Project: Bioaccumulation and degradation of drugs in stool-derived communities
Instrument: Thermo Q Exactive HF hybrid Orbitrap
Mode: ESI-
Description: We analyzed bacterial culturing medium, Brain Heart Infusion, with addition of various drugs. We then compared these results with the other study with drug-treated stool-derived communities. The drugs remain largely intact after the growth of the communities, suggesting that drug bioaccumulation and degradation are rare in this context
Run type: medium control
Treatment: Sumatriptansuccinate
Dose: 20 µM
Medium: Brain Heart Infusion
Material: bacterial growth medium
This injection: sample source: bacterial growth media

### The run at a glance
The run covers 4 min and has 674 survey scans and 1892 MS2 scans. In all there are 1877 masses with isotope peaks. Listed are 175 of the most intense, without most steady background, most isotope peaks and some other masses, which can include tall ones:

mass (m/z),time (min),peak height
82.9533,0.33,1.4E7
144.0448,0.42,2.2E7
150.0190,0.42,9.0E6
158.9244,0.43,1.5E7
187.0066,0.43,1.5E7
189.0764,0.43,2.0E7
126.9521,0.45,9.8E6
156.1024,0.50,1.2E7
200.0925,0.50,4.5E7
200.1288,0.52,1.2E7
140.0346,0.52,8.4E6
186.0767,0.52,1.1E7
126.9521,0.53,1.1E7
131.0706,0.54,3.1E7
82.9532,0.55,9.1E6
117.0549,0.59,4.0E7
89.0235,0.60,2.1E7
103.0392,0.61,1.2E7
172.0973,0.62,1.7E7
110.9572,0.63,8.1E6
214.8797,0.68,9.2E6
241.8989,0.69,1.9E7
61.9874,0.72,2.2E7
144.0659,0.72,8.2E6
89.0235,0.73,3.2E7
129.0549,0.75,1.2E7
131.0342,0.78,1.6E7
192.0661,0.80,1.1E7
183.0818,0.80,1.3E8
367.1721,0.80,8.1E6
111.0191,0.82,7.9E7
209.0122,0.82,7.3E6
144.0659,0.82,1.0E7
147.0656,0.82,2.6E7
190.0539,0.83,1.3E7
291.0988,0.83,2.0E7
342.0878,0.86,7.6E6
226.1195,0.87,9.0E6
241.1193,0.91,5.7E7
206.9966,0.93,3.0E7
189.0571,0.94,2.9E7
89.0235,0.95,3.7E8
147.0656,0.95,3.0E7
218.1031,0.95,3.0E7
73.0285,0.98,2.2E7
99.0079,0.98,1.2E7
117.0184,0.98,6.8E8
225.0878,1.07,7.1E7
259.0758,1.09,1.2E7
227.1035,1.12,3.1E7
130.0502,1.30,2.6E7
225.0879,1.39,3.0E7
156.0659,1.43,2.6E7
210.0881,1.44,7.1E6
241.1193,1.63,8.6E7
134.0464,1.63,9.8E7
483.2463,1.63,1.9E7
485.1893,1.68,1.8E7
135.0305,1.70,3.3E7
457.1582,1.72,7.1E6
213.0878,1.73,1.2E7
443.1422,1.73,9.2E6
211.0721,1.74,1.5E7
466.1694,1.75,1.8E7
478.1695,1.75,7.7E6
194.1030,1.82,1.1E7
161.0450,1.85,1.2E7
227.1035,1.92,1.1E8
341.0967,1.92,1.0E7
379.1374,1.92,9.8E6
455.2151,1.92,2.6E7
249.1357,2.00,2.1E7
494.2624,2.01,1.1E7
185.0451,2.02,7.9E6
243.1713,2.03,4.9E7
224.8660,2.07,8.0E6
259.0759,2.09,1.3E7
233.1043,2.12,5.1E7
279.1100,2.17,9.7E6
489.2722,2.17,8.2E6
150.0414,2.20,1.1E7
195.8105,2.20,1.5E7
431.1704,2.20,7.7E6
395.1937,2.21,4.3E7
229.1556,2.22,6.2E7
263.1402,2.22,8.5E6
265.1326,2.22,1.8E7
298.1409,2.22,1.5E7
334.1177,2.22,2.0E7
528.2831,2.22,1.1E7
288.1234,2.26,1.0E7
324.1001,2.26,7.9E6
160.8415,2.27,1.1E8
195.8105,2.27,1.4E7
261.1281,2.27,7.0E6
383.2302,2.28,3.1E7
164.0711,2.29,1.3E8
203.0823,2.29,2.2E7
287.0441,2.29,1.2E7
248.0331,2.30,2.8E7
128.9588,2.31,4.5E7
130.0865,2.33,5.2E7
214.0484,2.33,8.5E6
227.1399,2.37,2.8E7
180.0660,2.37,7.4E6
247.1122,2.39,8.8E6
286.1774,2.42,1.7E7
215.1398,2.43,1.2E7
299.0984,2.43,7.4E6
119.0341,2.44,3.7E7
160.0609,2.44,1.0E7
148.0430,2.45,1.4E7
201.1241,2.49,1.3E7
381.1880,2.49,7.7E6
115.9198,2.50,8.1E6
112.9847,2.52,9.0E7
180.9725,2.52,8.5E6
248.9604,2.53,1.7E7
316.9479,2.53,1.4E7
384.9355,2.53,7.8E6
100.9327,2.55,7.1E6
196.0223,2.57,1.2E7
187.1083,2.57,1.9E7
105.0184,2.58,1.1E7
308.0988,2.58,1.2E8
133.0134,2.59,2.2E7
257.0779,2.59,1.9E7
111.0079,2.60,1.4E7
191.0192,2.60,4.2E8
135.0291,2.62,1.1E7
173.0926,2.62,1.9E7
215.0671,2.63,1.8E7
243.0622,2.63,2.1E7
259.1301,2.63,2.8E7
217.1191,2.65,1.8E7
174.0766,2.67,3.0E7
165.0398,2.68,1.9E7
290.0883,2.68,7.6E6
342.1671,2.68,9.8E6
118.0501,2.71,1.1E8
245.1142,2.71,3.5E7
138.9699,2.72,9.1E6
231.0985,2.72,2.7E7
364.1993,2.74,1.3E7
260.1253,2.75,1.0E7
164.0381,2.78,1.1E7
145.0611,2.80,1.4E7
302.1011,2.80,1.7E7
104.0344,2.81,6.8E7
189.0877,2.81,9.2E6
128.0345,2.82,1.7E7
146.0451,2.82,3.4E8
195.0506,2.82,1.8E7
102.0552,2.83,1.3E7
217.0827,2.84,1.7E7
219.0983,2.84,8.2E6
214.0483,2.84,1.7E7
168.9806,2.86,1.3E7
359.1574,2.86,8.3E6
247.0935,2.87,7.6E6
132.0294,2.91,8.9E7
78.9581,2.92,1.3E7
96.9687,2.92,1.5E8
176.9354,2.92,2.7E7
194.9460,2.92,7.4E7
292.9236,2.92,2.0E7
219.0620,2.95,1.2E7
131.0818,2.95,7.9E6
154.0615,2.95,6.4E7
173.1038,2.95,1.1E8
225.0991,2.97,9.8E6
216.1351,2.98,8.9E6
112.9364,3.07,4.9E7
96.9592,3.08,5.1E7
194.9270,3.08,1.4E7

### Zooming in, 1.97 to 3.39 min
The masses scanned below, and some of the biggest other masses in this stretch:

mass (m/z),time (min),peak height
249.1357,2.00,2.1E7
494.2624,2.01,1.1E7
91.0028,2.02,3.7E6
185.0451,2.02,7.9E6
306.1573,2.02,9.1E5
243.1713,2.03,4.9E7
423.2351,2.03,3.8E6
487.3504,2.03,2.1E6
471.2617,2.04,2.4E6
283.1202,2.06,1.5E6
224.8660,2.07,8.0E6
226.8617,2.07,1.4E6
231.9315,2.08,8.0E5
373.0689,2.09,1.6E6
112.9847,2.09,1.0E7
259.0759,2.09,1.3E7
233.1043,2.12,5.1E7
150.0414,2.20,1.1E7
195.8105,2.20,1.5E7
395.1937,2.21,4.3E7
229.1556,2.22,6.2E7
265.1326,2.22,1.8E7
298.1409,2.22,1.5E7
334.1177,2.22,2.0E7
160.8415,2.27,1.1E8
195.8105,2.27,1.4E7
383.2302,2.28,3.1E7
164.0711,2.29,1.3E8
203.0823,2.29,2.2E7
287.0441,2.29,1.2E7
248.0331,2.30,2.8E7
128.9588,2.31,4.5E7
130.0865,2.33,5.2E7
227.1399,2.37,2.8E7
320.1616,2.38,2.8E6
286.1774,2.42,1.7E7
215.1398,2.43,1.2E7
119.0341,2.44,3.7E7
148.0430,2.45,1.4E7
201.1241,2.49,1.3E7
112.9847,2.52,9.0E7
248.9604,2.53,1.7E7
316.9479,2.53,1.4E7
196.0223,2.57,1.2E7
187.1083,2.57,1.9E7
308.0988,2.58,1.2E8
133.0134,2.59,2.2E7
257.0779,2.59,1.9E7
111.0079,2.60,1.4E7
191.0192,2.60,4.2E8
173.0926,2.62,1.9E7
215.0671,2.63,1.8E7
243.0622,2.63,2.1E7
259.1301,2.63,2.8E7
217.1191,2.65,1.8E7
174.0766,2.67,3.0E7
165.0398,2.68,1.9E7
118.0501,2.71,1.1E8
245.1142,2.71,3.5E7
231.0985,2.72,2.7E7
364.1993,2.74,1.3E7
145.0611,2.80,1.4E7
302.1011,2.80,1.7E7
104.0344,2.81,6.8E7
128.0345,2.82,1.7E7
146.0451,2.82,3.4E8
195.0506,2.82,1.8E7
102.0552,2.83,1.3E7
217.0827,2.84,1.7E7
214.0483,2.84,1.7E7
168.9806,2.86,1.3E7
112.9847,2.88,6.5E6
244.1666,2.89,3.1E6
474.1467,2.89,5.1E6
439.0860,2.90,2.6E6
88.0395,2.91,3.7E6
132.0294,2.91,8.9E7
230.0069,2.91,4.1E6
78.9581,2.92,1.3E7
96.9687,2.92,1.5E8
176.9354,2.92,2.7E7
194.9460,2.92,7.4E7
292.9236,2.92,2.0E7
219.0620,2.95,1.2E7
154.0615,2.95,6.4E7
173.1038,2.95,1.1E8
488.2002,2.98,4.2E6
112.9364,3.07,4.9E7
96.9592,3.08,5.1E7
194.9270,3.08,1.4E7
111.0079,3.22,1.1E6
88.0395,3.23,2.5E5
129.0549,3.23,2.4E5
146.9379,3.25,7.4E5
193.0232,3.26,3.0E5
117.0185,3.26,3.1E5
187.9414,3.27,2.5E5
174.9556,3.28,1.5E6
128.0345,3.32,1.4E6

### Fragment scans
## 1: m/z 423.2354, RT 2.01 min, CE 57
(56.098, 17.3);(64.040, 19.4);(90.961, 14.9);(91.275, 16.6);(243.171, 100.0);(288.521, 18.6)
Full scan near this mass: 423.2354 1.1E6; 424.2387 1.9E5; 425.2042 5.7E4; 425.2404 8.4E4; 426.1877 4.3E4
Tentative composition C18H35N2O9-. Another ion of the same compound would help confirm this.
Peaks:
  64.040: CH6NO2-
  243.171: C12H23N2O3-

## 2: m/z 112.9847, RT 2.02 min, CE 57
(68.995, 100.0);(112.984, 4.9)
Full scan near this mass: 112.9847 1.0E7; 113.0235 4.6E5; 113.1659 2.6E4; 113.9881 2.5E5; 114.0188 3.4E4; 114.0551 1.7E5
[M-H]- of C2HF3O2, probably Trifluoroacetic acid, O=C(O)C(F)(F)F. Likely class: Carboxylic acids and derivatives. A better scan would help confirm this.
Peaks:
  68.995: CF3- loss of CO2
  112.984: C2F3O2- (precursor)
Possible structures for C2HF3O2 [M-H]- (probability):
  77% Trifluoroacetic acid, O=C(O)C(F)(F)F
  23% something else

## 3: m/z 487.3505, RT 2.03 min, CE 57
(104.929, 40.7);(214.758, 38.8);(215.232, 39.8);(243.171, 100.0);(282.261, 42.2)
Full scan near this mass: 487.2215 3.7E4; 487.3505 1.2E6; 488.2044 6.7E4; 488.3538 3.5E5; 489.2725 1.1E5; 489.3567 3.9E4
Composition C24H47N4O6-; not identified further. Another ion of the same compound would help confirm this.

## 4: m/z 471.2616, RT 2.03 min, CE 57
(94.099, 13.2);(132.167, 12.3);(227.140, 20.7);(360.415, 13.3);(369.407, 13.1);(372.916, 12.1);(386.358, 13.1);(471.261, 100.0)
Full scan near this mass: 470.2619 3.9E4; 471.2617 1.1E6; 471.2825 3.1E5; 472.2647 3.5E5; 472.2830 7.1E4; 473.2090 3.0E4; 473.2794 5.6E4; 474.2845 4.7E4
Tentative composition C25H35N4O5-. Another ion of the same compound would help confirm this.

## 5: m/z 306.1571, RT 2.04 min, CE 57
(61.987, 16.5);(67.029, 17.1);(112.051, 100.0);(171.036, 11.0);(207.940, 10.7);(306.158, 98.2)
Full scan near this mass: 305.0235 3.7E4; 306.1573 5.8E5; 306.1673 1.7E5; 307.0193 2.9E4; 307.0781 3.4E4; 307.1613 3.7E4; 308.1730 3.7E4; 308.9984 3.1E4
No annotation.

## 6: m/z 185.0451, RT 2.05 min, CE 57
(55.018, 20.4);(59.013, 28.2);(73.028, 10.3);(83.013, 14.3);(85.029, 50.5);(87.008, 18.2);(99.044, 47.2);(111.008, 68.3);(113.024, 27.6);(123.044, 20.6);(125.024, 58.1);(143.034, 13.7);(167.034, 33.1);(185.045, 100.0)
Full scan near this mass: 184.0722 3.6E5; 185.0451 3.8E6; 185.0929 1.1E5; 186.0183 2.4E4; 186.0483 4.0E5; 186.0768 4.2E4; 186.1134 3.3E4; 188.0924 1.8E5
Tentative composition C8H9O5-. This spectrum alone may not be enough to confirm it.
Peaks:
  55.018: C3H3O-
  59.013: C2H3O2-
  73.028: C3H5O2-
  83.013: C4H3O2-
  85.029: C4H5O2-
  87.008: C3H3O3- loss of C5H6O2
  99.044: C5H7O2- loss of C3H2O3
  111.008: C5H3O3- loss of C3H6O2
  113.024: C5H5O3- loss of C3H4O2
  123.044: C7H7O2- loss of CH2O3
  125.024: C6H5O3- loss of C2H4O2
  143.034: C6H7O4- loss of C2H2O
  167.034: C8H7O4- loss of H2O
  185.045: C8H9O5- (precursor)

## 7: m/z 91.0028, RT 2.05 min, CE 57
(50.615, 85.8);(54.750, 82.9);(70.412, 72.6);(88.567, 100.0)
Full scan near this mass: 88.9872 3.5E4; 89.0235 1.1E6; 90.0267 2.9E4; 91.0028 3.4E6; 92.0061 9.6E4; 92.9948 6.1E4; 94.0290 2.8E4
Reads as inorganic or metal-containing ion. A better scan would help confirm this.

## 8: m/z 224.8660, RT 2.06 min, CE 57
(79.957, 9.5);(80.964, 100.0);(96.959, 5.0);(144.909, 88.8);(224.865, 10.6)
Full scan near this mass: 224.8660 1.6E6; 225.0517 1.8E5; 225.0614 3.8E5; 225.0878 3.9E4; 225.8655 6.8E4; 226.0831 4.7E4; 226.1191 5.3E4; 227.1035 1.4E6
Reads as inorganic or metal-containing ion.

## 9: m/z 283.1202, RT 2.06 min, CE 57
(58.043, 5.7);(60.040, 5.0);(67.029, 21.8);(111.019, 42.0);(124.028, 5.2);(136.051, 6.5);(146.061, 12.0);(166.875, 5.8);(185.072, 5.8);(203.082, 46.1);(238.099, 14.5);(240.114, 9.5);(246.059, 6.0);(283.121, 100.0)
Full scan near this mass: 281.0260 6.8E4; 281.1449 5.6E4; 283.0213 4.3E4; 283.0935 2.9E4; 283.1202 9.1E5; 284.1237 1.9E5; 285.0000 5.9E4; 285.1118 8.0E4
[M-H]- of C15H16N4O2; probably CYCLO(-HIS-PHE), O=C1NC(Cc2cnc[nH]2)C(=O)NC1Cc1ccccc1 or a near isomer.
Peaks:
  67.029: C3H3N2-
  111.019: C4H3N2O2-
  136.051: C6H6N3O-
  146.061: C9H8NO-
  185.072: C11H9N2O- loss of C4H6N2O
  203.082: C11H11N2O2- loss of C4H4N2
  238.099: C14H12N3O- loss of CH3NO
  240.114: C14H14N3O- loss of HNCO
  283.121: C15H15N4O2- (precursor)

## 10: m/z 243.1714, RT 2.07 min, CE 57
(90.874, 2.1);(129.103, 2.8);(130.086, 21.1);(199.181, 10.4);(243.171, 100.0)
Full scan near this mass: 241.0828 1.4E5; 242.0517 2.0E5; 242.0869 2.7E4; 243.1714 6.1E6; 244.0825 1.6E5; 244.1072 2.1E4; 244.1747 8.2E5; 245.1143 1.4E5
C12H23N2O3-; most likely C12H24N2O3 as [M-H]-. No structure assigned. Likely class: Carboxylic acids and derivatives.
Peaks:
  129.103: C6H13N2O-
  130.086: C6H12NO2-
  199.181: C11H23N2O- loss of CO2
  243.171: C12H23N2O3- (precursor)

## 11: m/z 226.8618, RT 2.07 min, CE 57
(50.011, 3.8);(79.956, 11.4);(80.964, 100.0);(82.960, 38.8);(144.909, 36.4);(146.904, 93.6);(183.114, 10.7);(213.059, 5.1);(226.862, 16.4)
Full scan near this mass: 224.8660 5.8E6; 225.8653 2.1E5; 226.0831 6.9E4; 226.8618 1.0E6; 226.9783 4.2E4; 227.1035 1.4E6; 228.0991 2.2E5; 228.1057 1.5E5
Reads as inorganic or metal-containing ion. The spectrum may be mixed.

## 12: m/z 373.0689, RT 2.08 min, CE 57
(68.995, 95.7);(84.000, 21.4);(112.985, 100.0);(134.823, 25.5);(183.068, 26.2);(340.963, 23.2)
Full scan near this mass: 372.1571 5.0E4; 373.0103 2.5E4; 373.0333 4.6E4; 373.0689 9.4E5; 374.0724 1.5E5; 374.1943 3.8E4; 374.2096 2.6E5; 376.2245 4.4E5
Tentatively PyroGlu-Met, CSCCC(NC(=O)C1CCC(=O)N1)C(=O)O or a related isomer (C10H16N2O4S, [M+CF3COO]-). Another ion of the same compound would help confirm this.
Peaks:
  68.995: CF3-
  183.068: C6H15O4S-

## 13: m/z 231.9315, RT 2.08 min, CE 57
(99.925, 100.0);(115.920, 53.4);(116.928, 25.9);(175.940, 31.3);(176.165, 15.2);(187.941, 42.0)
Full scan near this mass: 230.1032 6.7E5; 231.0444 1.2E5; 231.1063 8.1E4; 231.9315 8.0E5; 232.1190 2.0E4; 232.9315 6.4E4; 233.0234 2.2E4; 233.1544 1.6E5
Reads as inorganic or metal-containing ion.

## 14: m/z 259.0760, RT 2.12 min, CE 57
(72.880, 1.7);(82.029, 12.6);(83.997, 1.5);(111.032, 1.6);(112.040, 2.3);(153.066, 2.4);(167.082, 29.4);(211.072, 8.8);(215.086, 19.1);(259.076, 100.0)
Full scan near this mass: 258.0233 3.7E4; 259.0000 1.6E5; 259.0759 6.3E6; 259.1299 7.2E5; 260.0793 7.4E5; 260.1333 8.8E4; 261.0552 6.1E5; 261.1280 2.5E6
Comes out with scan 12, and the two masses fit one molecule, C10H16N2O4S, as [M+CF3COO]- there and [M-H]- here. [M-H]- of C10H16N2O4S; probably PyroGlu-Met, CSCCC(NC(=O)C1CCC(=O)N1)C(=O)O or a near isomer.
Peaks:
  82.029: C4H4NO-
  112.040: C5H6NO2-
  153.066: C7H9N2O2-
  167.082: C8H11N2O2- loss of C2H4O2S
  211.072: C9H11N2O4- loss of CH4S
  215.086: C9H15N2O2S- loss of CO2
  259.076: C10H15N2O4S- (precursor)

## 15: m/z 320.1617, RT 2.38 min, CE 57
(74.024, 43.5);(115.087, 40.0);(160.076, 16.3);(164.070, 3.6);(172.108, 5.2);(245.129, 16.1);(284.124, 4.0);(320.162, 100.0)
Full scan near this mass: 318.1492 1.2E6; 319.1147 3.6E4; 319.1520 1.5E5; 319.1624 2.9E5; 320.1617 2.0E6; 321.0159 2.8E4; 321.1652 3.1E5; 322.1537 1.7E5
Composition C16H22N3O4-; not identified further.
Peaks:
  74.024: C2H4NO2-
  115.087: C5H11N2O-
  160.076: C10H10NO-
  164.070: C9H10NO2-
  172.108: C7H14N3O2-
  245.129: C14H17N2O2- loss of C2H5NO2
  320.162: C16H22N3O4- (precursor)

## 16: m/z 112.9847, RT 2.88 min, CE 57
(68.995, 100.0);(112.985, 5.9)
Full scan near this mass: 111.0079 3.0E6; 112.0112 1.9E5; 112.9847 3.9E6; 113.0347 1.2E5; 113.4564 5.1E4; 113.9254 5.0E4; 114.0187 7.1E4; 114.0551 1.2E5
C2F3O2-; most likely C2HF3O2 as [M-H]-. No structure assigned. A better scan would help confirm this.
Peaks:
  68.995: CF3- loss of CO2
  112.985: C2F3O2- (precursor)
Possible structures for C2HF3O2 [M-H]- (probability):
  43% Trifluoroacetic acid, O=C(O)C(F)(F)F
  4% 2,2-difluoro-2-hydroxyacetyl fluoride, O=C(F)C(O)(F)F
  53% something else

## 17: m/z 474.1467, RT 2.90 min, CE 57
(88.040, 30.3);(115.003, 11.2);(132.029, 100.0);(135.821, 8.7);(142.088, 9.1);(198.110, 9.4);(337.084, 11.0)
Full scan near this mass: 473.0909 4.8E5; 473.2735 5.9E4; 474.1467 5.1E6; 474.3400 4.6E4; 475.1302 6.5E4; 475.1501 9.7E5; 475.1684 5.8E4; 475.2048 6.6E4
No confident match or formula.

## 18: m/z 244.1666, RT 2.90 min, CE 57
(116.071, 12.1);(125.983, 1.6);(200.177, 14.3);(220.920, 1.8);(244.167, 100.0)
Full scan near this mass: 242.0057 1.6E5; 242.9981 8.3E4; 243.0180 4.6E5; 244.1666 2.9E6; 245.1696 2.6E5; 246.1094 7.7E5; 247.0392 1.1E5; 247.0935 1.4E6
Tentatively Lysylvaline, CC(C)C(NC(=O)C(N)CCCCN)C(=O)O or a related isomer (C11H23N3O3, [M-H]-).
Peaks:
  116.071: C5H10NO2-
  200.177: C10H22N3O- loss of CO2
  244.167: C11H22N3O3- (precursor)

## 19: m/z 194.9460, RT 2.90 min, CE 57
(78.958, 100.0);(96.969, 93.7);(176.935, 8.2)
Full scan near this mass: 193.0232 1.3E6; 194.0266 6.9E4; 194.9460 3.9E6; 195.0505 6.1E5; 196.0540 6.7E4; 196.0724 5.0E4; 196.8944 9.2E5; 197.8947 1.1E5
Reads as inorganic or metal-containing ion.

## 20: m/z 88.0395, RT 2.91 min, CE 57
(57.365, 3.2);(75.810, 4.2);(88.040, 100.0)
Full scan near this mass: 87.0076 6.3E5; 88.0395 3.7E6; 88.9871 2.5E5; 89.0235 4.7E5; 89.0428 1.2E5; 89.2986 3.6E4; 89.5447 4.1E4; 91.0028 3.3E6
Tentative composition C3H6NO2-. Possibly formed in the source.

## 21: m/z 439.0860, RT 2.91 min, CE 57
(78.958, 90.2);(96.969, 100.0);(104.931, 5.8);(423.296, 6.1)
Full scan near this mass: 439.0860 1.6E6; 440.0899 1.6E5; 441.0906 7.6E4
Tentative composition C12H24O15P-. Another ion of the same compound would help confirm this.
Peaks:
  78.958: O3P-
  96.969: H2O4P-

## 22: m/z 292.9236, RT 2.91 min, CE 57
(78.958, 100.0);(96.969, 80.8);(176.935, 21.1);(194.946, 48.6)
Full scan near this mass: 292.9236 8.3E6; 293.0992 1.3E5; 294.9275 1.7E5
Reads as inorganic or metal-containing ion.

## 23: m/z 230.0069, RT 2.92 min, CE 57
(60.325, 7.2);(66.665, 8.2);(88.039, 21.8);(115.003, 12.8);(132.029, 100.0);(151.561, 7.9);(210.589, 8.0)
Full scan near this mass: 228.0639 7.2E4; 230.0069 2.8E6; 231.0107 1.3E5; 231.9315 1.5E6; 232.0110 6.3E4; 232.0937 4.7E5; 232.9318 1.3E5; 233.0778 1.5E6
C4H9NO8P-; most likely C4H10NO8P as [M-H]-. No structure assigned. Likely class: Carboxylic acids and derivatives.
Peaks:
  88.039: C3H6NO2-
  115.003: C4H3O4-
  132.029: C4H6NO4- loss of H3PO4
Possible structures for C4H10NO8P [M-H]- (probability):
  28% 2-amino-3,4-dihydroxy-4-phosphonooxybutanoic acid, NC(C(=O)O)C(O)C(O)OP(=O)(O)O
  8% NC(CC(O)(O)OP(=O)(O)O)C(=O)O (in silico)
  64% something else

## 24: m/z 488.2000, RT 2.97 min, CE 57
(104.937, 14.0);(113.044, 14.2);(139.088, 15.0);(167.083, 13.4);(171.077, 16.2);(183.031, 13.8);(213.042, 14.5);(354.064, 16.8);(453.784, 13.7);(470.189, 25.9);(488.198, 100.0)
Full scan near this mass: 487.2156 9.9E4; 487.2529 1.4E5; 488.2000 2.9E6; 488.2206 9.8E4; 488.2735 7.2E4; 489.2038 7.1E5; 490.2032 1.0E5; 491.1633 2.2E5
Level 4: C23H26F3N7O2 | [M-H]-.
Peaks:
  167.083: C8H11N2O2-
  470.189: C23H23F3N7O- loss of H2O
  488.198: C23H25F3N7O2- (precursor)

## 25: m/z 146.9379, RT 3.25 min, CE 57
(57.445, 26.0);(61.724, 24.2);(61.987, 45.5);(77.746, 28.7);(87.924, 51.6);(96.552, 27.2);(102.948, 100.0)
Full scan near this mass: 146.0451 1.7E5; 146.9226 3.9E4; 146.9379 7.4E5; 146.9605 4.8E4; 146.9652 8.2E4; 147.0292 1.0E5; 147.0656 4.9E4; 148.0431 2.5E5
Reads as inorganic or metal-containing ion.

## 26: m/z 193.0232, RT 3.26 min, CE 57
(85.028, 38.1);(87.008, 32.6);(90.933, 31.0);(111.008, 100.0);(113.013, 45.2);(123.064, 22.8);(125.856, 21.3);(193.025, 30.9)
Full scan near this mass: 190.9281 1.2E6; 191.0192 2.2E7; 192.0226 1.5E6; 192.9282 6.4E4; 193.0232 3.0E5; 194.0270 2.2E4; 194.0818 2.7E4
No confident match or formula.

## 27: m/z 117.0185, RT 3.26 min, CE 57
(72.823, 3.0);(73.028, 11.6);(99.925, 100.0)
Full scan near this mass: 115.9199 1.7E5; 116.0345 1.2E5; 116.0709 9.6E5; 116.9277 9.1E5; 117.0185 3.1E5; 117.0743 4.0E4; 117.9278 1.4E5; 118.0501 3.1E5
Composition C4H5O4-; not identified further. The spectrum may be mixed.

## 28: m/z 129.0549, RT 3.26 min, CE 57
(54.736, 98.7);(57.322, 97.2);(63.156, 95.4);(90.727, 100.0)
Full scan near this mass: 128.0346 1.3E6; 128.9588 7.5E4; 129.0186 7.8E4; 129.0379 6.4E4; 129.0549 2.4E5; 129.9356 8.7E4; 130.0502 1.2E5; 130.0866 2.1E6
Tentative composition C6H9O3-. A better scan would help confirm this. Much of the strong signal is not assigned to this ion.

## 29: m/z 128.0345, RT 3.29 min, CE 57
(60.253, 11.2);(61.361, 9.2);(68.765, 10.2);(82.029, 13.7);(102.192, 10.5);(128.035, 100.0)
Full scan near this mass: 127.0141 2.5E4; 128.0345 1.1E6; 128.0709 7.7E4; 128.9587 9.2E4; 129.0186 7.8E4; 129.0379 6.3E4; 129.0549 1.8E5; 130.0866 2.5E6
Composition C5H6NO3-; not identified further. A better scan would help confirm this.

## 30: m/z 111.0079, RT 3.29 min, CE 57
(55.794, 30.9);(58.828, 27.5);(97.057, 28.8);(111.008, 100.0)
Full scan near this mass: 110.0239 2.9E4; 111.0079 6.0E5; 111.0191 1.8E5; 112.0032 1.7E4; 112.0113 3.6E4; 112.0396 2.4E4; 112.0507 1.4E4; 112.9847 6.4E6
Composition C5H3O3-; not identified further. A better scan would help confirm this.

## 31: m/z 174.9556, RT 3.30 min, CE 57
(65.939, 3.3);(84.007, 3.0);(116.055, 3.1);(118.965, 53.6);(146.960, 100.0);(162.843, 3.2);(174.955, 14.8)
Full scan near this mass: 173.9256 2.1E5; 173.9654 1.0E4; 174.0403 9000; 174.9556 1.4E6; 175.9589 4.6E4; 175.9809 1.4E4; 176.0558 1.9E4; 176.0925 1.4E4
Reads as inorganic or metal-containing ion. A better scan would help confirm this.

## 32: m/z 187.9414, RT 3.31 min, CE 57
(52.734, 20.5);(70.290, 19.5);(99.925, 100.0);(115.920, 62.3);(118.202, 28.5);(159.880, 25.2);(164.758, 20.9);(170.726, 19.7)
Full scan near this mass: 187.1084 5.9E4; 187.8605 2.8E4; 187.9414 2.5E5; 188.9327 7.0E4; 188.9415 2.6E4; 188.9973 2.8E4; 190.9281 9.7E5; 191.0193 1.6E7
Reads as inorganic or metal-containing ion.

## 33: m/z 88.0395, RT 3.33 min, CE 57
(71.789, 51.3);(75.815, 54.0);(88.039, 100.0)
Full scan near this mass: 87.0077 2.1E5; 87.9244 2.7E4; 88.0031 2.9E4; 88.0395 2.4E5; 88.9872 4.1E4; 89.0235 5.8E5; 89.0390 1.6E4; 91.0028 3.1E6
Tentative composition C3H6NO2-. Possibly formed in the source. Much of the strong signal is not assigned to this ion.

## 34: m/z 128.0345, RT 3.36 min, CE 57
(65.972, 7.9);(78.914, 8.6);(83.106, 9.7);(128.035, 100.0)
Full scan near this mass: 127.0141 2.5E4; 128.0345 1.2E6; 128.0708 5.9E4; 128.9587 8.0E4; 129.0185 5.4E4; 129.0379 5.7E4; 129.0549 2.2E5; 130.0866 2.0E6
Tentative composition C5H6NO3-.

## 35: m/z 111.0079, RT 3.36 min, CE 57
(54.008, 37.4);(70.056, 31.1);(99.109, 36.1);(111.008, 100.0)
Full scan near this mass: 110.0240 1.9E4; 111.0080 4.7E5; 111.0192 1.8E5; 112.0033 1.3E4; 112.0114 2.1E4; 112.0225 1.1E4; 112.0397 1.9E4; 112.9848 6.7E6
Tentative composition C5H3O3-. Much of the strong signal is not assigned to this ion.

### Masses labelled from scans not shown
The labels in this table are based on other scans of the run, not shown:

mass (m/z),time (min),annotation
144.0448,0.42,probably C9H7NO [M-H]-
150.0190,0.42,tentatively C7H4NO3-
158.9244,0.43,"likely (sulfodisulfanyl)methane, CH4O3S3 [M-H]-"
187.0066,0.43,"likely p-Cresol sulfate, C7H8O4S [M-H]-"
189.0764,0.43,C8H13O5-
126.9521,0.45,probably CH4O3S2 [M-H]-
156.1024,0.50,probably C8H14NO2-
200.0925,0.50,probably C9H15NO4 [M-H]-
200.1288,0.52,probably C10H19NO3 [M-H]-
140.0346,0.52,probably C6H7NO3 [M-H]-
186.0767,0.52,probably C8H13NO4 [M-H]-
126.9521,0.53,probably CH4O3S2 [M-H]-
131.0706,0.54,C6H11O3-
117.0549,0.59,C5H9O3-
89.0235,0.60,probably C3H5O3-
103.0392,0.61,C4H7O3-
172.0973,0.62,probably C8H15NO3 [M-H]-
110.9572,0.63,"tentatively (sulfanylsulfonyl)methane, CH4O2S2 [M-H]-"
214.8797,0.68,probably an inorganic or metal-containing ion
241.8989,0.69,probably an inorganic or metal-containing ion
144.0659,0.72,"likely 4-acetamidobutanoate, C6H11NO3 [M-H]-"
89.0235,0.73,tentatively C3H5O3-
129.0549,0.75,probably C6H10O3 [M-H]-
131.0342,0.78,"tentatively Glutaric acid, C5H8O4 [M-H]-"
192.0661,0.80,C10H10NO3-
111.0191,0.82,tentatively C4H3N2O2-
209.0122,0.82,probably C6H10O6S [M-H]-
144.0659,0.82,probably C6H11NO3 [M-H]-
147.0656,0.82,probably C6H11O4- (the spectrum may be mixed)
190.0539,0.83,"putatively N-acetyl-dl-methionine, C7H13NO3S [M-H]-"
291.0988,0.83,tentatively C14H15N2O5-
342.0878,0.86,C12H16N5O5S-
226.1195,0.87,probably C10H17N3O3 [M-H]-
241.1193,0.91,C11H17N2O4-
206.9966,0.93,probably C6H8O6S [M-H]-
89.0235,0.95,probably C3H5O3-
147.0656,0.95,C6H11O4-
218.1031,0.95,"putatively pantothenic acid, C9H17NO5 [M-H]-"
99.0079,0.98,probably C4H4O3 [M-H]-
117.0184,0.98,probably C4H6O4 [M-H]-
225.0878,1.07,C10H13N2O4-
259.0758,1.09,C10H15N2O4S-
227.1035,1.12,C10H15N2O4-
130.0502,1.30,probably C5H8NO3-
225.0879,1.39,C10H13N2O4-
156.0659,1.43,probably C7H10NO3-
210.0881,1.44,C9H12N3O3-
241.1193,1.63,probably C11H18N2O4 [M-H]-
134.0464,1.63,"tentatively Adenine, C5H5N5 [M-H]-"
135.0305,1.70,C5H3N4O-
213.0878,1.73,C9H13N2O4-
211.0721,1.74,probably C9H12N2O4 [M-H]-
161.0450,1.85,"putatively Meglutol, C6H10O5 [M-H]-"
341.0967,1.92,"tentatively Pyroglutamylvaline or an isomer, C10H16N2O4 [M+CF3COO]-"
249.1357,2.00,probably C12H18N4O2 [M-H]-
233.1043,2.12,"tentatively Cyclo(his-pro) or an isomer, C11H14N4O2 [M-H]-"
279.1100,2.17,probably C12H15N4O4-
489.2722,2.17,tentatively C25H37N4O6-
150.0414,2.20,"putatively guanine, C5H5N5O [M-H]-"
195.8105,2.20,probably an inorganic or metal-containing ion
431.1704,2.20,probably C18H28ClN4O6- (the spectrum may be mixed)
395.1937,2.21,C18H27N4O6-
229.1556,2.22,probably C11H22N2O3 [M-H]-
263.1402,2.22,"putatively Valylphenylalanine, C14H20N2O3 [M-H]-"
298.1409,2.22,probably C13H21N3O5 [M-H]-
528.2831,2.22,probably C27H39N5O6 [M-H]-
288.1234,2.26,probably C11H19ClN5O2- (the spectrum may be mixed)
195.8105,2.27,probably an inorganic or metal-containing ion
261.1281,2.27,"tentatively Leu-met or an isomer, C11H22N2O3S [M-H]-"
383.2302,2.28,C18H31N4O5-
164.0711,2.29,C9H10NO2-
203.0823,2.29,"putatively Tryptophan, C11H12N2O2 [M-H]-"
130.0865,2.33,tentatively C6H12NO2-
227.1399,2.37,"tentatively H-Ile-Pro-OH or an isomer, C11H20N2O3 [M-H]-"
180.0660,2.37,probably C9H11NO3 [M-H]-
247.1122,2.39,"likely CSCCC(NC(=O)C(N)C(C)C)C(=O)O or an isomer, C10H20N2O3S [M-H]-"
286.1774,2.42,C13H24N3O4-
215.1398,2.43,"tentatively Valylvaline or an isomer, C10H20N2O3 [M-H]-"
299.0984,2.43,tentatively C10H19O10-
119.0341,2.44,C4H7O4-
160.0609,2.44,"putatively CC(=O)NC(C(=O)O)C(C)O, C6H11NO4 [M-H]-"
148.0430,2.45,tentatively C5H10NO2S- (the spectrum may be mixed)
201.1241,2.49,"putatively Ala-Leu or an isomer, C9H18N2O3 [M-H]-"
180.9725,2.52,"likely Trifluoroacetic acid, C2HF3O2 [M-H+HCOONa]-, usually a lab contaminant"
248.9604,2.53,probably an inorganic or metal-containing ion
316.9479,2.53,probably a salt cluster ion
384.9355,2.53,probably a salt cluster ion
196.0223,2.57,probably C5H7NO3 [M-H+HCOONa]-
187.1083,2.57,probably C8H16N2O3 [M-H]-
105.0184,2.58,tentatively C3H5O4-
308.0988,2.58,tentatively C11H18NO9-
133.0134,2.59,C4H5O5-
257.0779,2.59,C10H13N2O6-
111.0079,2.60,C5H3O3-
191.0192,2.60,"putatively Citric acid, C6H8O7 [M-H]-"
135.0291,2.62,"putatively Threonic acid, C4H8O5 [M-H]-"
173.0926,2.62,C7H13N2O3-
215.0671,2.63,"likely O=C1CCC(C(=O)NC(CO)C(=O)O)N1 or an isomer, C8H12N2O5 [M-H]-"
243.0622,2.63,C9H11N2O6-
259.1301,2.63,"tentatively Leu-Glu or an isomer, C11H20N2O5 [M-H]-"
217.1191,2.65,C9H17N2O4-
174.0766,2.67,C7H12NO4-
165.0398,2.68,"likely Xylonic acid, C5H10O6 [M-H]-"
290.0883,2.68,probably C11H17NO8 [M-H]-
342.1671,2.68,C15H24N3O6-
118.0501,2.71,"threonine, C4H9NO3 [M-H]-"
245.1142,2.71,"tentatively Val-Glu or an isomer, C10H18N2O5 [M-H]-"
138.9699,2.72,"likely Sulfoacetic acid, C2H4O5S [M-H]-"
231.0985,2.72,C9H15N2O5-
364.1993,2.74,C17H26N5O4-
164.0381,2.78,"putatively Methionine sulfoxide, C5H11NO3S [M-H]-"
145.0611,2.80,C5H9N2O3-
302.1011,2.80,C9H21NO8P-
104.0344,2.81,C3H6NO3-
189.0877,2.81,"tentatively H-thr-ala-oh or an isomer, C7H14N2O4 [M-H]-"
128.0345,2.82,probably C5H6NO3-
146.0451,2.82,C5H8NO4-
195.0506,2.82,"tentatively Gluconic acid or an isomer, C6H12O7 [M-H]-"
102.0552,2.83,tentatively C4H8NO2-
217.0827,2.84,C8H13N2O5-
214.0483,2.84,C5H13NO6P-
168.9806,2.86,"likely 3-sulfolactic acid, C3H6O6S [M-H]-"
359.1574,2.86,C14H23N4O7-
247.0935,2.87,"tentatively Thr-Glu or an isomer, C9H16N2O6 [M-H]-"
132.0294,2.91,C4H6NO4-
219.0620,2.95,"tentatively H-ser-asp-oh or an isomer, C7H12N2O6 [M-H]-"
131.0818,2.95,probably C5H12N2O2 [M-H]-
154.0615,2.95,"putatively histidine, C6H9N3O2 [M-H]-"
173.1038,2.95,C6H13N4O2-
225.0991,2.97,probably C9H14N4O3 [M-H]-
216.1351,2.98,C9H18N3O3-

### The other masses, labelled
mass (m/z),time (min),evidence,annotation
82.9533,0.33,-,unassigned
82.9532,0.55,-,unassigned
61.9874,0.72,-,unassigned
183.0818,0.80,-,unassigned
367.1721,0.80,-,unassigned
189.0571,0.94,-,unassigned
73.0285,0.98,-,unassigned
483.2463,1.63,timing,probably [2M-H]- of the molecule that gives 241.1193 (C11H18N2O4)
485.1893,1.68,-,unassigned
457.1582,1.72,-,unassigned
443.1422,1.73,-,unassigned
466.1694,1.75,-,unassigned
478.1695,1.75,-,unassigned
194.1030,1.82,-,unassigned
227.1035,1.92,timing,probably [M-H]- of the molecule that gives 341.0967 (tentatively Pyroglutamylvaline or an isomer)
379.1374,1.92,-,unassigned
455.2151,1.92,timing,probably [2M-H]- of the molecule that gives 341.0967 (tentatively Pyroglutamylvaline or an isomer)
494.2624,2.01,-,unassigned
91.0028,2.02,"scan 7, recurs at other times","probably an inorganic or metal-containing ion (perhaps background, or a peak's tail)"
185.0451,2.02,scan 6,tentatively C8H9O5-
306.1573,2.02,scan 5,unassigned
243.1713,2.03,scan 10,probably C12H24N2O3 [M-H]-
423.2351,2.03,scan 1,tentatively C18H35N2O9-
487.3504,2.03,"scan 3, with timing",probably [2M-H]- of the molecule that gives 243.1713 (C12H24N2O3)
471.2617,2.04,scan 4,tentatively C25H35N4O5-
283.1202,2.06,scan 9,"likely CYCLO(-HIS-PHE) or an isomer, C15H16N4O2 [M-H]-"
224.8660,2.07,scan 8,probably an inorganic or metal-containing ion
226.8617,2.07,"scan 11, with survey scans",probably an isotope peak of 224.8660
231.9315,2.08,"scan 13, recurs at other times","probably an inorganic or metal-containing ion (perhaps background, or a peak's tail)"
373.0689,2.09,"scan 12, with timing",probably [M+CF3COO]- of the molecule that gives 259.0759 (likely PyroGlu-Met or an isomer)
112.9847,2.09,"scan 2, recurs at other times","likely Trifluoroacetic acid, C2HF3O2 [M-H]-, usually a lab contaminant (perhaps background, or a peak's tail)"
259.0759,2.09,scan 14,"likely PyroGlu-Met or an isomer, C10H16N2O4S [M-H]-"
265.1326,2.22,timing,probably [M+Cl]- of the molecule that gives 229.1556 (C11H22N2O3)
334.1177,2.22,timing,probably [M+Cl]- of the molecule that gives 298.1409 (C13H21N3O5)
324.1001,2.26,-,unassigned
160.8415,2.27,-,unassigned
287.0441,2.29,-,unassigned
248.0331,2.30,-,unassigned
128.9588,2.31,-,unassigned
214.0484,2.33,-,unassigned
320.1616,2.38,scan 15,C16H22N3O4-
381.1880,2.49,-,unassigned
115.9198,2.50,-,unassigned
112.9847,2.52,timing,"probably [M-H]- of the molecule that gives 180.9725 (likely Trifluoroacetic acid), usually a lab contaminant"
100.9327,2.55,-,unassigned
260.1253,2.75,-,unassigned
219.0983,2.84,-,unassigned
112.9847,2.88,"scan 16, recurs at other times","probably C2HF3O2 [M-H]- (perhaps background, or a peak's tail)"
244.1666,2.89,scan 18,"tentatively Lysylvaline or an isomer, C11H23N3O3 [M-H]-"
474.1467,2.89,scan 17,unassigned
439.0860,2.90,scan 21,tentatively C12H24O15P-
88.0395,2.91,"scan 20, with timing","C3H6NO2-, probably an in-source fragment of the molecule that gives 230.0069 (C4H10NO8P)"
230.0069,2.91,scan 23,probably C4H10NO8P [M-H]-
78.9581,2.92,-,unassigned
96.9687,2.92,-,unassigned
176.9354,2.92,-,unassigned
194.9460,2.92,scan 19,probably an inorganic or metal-containing ion
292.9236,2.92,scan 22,probably an inorganic or metal-containing ion
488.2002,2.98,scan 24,probably C23H26F3N7O2 [M-H]-
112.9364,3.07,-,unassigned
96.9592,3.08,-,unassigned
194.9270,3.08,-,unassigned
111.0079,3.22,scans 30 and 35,probably C5H3O3-
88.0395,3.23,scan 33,tentatively C3H6NO2- (the spectrum may be mixed)
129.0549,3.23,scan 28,tentatively C6H9O3- (the spectrum may be mixed)
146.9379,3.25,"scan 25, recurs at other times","probably an inorganic or metal-containing ion (perhaps background, or a peak's tail)"
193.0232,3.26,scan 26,unassigned
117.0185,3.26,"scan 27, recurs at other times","probably C4H5O4- (the spectrum may be mixed) (perhaps background, or a peak's tail)"
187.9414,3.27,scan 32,probably an inorganic or metal-containing ion
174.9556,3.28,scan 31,probably an inorganic or metal-containing ion
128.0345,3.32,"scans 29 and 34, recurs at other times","probably C5H6NO3- (perhaps background, or a peak's tail)"

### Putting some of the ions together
- At 1.63 min, 2 masses probably come from one molecule, C11H18N2O4: 241.1193 [M-H]- and 483.2463 [2M-H]-.
- At 1.92 min, 3 masses probably come from one molecule, tentatively Pyroglutamylvaline or an isomer (C10H16N2O4): 341.0967 [M+CF3COO]-, 227.1035 [M-H]- and 455.2151 [2M-H]-.
- At 2.03 min, 2 masses probably come from one molecule, C12H24N2O3: 243.1713 [M-H]- and 487.3504 [2M-H]-.
- At 2.09 min, 2 masses probably come from one molecule, likely PyroGlu-Met or an isomer (C10H16N2O4S): 259.0759 [M-H]- and 373.0689 [M+CF3COO]-.
- At 2.22 min, 2 masses probably come from one molecule, C11H22N2O3: 229.1556 [M-H]- and 265.1326 [M+Cl]-.
- At 2.22 min, 2 masses probably come from one molecule, C13H21N3O5: 298.1409 [M-H]- and 334.1177 [M+Cl]-.
- At 2.52 min, 2 masses probably come from one molecule, likely Trifluoroacetic acid (C2HF3O2), usually a lab contaminant: 180.9725 [M-H+HCOONa]- and 112.9847 [M-H]-.
- At 2.91 min, 2 masses probably come from one molecule, C4H10NO8P: 230.0069 [M-H]- and 88.0395 fragment.